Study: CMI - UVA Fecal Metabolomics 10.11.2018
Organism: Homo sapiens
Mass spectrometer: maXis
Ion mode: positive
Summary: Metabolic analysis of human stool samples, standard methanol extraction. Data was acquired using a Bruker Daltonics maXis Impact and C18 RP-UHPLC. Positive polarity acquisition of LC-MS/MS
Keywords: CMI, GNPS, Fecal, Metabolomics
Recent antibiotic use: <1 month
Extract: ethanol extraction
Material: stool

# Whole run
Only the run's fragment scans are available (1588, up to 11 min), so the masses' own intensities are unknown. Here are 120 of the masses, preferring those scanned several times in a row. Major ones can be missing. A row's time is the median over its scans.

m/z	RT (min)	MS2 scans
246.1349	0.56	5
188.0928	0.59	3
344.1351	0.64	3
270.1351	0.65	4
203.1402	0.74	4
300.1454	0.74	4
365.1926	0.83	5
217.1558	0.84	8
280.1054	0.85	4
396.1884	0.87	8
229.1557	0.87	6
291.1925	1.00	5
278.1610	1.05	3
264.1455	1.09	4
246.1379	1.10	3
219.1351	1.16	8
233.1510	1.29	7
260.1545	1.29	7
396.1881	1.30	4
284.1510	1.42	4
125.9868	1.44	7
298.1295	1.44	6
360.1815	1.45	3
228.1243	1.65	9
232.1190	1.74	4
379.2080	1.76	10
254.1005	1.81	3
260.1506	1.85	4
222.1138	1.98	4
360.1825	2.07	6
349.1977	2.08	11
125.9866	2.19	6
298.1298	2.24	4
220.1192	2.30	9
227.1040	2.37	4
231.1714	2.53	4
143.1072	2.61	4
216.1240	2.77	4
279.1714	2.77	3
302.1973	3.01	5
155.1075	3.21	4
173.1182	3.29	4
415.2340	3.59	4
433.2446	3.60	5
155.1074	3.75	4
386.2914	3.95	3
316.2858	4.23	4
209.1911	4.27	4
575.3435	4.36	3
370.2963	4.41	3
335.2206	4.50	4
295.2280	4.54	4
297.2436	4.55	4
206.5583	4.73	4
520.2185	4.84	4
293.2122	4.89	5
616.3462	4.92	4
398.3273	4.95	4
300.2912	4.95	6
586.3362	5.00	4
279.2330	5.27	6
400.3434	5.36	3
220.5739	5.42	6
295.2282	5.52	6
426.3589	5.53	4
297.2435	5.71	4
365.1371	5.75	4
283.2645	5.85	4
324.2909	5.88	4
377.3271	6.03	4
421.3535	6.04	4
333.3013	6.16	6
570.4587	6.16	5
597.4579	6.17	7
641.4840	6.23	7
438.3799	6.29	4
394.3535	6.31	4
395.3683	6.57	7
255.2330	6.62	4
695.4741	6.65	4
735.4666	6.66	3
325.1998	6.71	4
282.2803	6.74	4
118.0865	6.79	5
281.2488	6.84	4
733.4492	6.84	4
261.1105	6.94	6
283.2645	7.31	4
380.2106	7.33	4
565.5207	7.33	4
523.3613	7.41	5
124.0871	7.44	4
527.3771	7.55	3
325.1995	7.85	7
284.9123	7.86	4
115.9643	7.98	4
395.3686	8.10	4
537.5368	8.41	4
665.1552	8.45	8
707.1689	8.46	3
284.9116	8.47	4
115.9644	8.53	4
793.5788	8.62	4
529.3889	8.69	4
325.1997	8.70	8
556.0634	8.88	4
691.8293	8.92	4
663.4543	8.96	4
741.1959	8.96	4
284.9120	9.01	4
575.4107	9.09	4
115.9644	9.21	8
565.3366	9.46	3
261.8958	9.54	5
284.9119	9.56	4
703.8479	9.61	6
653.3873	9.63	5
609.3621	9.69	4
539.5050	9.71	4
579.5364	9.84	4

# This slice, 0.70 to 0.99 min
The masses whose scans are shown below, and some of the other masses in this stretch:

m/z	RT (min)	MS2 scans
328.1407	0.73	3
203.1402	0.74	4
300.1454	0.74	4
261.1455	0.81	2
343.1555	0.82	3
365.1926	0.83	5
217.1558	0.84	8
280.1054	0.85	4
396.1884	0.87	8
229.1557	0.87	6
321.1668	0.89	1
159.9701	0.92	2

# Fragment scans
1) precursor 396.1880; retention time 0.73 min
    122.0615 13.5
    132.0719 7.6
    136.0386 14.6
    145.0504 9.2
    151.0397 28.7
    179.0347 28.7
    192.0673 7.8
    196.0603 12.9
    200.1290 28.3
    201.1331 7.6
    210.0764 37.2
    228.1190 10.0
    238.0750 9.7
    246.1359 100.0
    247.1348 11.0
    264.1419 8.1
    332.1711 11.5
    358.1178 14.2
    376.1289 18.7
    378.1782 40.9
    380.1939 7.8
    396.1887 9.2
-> Neutral losses: H2O to 378.1782, CH2O2 + H2O to 332.1711. No confident formula. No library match.

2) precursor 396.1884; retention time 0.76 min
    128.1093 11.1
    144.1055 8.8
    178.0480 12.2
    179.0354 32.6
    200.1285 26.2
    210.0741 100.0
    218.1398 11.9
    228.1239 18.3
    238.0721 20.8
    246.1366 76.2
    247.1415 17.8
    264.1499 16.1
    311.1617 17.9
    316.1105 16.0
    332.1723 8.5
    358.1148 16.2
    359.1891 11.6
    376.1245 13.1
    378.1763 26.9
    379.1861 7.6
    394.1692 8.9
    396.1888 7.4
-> Neutral losses: H2O to 378.1763. No confident formula. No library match.

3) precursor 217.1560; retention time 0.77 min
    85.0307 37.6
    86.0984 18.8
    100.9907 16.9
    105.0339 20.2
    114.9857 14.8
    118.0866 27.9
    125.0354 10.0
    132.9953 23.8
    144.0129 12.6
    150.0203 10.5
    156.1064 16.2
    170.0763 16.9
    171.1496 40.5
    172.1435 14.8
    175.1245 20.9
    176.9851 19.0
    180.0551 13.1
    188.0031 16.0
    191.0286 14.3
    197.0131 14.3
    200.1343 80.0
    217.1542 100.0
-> The ion is C10H21N2O3+. A better scan would help confirm this. Some main peaks are unassigned, so the spectrum may be mixed.

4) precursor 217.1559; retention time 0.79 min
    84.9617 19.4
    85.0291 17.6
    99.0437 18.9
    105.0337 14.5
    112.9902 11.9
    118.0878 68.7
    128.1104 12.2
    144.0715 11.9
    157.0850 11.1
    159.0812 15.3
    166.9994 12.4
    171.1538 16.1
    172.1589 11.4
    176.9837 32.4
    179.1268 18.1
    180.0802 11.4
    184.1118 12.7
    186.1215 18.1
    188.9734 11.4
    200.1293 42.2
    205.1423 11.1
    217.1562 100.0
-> The ion is C10H21N2O3+. A better scan would help confirm this. Some main peaks are unassigned, so the spectrum may be mixed.

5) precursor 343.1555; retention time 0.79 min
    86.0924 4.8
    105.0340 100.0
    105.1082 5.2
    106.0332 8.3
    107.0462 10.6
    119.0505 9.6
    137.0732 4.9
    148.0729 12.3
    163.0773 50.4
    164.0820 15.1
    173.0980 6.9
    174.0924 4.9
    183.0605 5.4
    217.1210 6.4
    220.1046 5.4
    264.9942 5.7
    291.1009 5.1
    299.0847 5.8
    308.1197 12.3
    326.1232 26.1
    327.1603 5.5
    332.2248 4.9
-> Likely Di(propylene glycol) dibenzoate, CC(COCC(C)OC(=O)c1ccccc1)OC(=O)c1ccccc1 or a close isomer (C20H22O5, [M+H]+).

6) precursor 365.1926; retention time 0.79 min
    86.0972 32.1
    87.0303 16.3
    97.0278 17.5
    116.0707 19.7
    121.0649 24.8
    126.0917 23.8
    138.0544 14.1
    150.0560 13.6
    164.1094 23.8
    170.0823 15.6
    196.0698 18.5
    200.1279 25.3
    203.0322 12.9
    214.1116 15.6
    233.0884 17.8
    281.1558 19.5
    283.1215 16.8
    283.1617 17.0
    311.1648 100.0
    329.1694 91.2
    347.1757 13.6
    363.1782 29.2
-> Tentative composition C15H29N2O8+. A better scan would help confirm this.

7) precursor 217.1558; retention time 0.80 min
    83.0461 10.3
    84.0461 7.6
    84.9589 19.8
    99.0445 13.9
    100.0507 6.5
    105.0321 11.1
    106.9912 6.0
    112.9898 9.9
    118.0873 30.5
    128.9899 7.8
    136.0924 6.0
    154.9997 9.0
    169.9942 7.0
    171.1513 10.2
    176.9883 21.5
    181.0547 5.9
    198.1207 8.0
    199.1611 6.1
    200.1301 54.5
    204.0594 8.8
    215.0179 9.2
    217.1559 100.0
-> The ion is C10H21N2O3+. A better scan would help confirm this.

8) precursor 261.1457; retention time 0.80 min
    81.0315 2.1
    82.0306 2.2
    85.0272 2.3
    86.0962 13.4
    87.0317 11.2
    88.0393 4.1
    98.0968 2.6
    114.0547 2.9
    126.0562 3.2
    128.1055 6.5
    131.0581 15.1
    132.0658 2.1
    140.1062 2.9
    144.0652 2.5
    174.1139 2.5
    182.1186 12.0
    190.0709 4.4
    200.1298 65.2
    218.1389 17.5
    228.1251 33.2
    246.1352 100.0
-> Ion C11H21N2O5+, likely [M+H]+ of C11H20N2O5; structure open.

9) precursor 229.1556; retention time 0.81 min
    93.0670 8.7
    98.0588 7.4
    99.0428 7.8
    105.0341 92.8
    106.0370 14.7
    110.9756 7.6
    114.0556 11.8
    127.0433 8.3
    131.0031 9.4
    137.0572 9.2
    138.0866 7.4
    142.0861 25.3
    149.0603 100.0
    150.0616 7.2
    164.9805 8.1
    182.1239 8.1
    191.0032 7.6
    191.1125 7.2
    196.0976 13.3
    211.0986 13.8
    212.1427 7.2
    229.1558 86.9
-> Tentative composition C11H21N2O3+. A better scan would help confirm this.

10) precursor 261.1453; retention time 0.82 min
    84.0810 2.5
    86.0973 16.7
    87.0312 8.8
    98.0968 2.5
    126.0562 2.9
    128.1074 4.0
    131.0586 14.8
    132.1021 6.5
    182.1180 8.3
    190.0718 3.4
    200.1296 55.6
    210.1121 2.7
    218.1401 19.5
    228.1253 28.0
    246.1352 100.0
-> Ion C11H21N2O5+, likely [M+H]+ of C11H20N2O5; structure open.

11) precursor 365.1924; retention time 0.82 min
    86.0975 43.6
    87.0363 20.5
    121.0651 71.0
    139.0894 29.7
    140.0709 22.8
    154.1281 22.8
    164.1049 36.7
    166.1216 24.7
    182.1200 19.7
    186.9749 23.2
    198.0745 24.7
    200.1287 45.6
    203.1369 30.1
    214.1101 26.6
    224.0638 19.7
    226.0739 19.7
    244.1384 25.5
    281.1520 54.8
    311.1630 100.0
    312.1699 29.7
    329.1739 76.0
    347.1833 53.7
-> Tentative composition C15H29N2O8+. A better scan would help confirm this.

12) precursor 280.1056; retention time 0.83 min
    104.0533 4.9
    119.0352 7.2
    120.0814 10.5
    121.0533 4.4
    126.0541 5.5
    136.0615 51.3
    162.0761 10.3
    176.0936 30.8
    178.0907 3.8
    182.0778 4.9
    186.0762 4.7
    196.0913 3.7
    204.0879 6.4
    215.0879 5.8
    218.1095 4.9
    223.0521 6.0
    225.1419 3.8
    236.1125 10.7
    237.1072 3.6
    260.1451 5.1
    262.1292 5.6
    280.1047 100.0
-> Tentative composition C11H14N5O4+. Confidence 0.67.
Fragment ions: 119.0352 C5H3N4+; 120.0814 C8H10N+; 126.0541 C4H6N4O+•; 176.0936 C8H10N5+; 186.0762 C8H12NO4+; 204.0879 C9H10N5O+; 280.1047 C11H14N5O4+ precursor
Possible structures for C11H13N5O4 [M+H]+ (probability): decoyinine, C=C1OC(CO)(n2cnc3c(N)ncnc32)C(O)C1O (9%); CC(Nc1[nH]cnc2ncnc1-2)C1OC1(CO)C(=O)O (in silico) (4%); Nc1ncnc2c1ncn2C12COCC(O1)C(O)C2O (3%); other (84%)

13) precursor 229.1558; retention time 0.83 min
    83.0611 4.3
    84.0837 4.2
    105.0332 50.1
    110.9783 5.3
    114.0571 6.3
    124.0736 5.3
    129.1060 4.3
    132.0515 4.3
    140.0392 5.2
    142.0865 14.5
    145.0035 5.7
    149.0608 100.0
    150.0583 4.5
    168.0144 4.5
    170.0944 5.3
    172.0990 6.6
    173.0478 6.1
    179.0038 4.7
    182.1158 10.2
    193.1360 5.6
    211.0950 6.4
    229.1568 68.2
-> Tentative composition C11H21N2O3+. A better scan would help confirm this.

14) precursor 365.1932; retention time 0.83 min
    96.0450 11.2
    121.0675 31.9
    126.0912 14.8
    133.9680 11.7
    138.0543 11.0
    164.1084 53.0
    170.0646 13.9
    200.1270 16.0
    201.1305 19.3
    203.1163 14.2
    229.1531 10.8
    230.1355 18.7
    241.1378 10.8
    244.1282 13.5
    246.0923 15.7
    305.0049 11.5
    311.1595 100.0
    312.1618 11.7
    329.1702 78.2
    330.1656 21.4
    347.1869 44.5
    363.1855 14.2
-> Tentative composition C15H29N2O8+. A better scan would help confirm this.

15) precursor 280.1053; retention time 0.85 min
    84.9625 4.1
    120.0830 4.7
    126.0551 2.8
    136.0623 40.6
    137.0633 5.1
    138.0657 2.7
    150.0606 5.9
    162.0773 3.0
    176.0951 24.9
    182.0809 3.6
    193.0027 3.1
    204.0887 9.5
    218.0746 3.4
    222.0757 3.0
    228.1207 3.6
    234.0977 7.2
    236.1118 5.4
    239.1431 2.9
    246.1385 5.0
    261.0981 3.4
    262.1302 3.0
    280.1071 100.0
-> No confident formula. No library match.

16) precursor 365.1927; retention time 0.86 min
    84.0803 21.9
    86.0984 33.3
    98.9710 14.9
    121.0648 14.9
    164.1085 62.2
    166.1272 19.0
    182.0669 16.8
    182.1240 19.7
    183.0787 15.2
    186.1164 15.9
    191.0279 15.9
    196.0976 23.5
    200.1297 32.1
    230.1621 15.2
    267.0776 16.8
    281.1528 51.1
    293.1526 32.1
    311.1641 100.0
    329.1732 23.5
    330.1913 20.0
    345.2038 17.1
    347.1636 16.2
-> Tentative composition C15H29N2O8+. A better scan would help confirm this.

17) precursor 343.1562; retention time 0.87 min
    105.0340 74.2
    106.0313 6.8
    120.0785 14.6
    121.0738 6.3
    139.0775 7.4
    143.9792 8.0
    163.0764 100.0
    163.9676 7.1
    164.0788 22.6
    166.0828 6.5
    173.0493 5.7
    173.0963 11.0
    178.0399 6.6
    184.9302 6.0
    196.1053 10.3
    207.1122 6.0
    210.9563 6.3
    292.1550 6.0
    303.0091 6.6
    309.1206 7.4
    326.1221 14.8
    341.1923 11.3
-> Likely Di(propylene glycol) dibenzoate, CC(COCC(C)OC(=O)c1ccccc1)OC(=O)c1ccccc1 or a close isomer (C20H22O5, [M+H]+). Confidence 0.73.
Fragment ions: 105.0340 C7H5O+; 163.0764 C10H11O2+; 173.0963 C12H13O+
Possible structures for C20H22O5 [M+H]+ (probability): Di(propylene glycol) dibenzoate, CC(COCC(C)OC(=O)c1ccccc1)OC(=O)c1ccccc1 (32%); 2-(2-benzoyloxypropoxy)propyl benzoate, CC(COC(=O)c1ccccc1)OCC(C)OC(=O)c1ccccc1 (24%); 3-(3-benzoyloxypropoxy)propyl benzoate, O=C(OCCCOCCCOC(=O)c1ccccc1)c1ccccc1 (9%); other (35%)

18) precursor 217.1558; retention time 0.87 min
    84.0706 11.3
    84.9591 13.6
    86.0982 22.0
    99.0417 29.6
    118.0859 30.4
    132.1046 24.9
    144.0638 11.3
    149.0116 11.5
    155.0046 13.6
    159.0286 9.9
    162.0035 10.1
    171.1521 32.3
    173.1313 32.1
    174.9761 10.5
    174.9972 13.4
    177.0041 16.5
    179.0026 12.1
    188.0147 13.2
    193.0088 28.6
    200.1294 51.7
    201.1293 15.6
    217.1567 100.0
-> Tentative composition C10H21N2O3+. Some main peaks are unassigned, so the spectrum may be mixed.

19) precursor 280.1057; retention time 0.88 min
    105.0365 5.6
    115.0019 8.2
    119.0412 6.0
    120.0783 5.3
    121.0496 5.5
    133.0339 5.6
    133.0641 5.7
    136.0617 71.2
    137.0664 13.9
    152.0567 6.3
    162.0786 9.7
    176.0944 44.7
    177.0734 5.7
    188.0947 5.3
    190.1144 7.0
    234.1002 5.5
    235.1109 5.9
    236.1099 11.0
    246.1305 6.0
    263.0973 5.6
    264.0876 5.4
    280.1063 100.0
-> The ion is C11H14N5O4+. A better scan would help confirm this. Confidence 0.95.
Fragment ions: 121.0496 C4H9O4+; 152.0567 C5H6N5O+; 162.0786 C7H8N5+; 176.0944 C8H10N5+; 234.1002 C10H12N5O2+; 280.1063 C11H14N5O4+ precursor
Possible structures for C11H13N5O4 [M+H]+ (probability): decoyinine, C=C1OC(CO)(n2cnc3c(N)ncnc32)C(O)C1O (21%); Nc1ncnc2c1ncn2C12COCC(O1)C(O)C2O (5%); CC(Nc1[nH]cnc2ncnc1-2)C1OC1(CO)C(=O)O (in silico) (3%); other (71%)

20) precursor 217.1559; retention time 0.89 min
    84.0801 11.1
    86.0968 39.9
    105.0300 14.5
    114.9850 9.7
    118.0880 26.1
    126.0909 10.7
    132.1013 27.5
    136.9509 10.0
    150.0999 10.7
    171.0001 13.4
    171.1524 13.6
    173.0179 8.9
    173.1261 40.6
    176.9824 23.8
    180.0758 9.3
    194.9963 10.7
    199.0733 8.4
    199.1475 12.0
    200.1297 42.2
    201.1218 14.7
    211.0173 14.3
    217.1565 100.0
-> Tentative composition C10H21N2O3+.

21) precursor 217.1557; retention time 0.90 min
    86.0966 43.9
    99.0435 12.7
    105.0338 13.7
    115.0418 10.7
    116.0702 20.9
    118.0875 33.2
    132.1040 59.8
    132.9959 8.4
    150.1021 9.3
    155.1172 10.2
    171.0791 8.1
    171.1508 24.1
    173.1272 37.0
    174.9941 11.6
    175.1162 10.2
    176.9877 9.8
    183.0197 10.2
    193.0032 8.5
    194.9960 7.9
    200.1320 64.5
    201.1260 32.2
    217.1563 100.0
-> Tentative composition C10H21N2O3+.

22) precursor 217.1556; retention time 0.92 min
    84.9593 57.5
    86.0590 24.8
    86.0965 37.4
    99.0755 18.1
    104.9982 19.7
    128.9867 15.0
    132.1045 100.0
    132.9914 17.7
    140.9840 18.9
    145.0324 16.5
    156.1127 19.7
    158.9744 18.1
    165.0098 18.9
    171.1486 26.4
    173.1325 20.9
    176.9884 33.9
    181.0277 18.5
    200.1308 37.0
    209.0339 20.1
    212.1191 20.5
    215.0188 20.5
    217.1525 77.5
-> Low-mass fragments fit 173.1325 C13H17+, 86.0965 C5H12N+. No confident formula. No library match.

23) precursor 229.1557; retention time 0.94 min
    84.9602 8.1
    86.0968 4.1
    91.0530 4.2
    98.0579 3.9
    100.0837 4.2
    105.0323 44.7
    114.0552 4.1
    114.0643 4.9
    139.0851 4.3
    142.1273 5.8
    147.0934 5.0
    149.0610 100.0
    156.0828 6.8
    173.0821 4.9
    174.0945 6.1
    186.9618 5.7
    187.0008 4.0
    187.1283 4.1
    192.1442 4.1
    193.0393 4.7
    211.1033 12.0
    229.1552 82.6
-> Tentative composition C11H21N2O3+. A better scan would help confirm this.

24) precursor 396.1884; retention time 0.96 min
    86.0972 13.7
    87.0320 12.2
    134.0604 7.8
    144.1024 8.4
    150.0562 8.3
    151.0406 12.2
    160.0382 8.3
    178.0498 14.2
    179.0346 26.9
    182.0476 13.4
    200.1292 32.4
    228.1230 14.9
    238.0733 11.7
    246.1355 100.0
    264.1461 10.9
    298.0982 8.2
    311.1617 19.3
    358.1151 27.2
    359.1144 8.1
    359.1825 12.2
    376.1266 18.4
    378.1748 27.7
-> Neutral losses: C5H8O4 to 264.1461. Low-mass fragments fit 144.1024 C7H14NO2+, 86.0972 C5H12N+. No confident formula. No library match.

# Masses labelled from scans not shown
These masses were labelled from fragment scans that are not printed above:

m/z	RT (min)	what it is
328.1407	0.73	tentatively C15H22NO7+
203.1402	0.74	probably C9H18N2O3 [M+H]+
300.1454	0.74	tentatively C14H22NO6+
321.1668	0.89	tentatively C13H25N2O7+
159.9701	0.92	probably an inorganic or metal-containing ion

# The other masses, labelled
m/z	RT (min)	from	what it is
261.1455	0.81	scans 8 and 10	probably C11H20N2O5 [M+H]+
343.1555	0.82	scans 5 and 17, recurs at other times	likely Di(propylene glycol) dibenzoate or an isomer, C20H22O5 [M+H]+, usually a lab contaminant (perhaps background, or a peak's tail)
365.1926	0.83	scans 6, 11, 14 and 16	tentatively C15H29N2O8+
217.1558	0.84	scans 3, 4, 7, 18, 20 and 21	probably C10H21N2O3+ (the spectrum may be mixed)
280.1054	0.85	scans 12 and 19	tentatively C11H14N5O4+
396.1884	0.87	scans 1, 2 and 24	unassigned
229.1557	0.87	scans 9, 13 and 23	tentatively C11H21N2O3+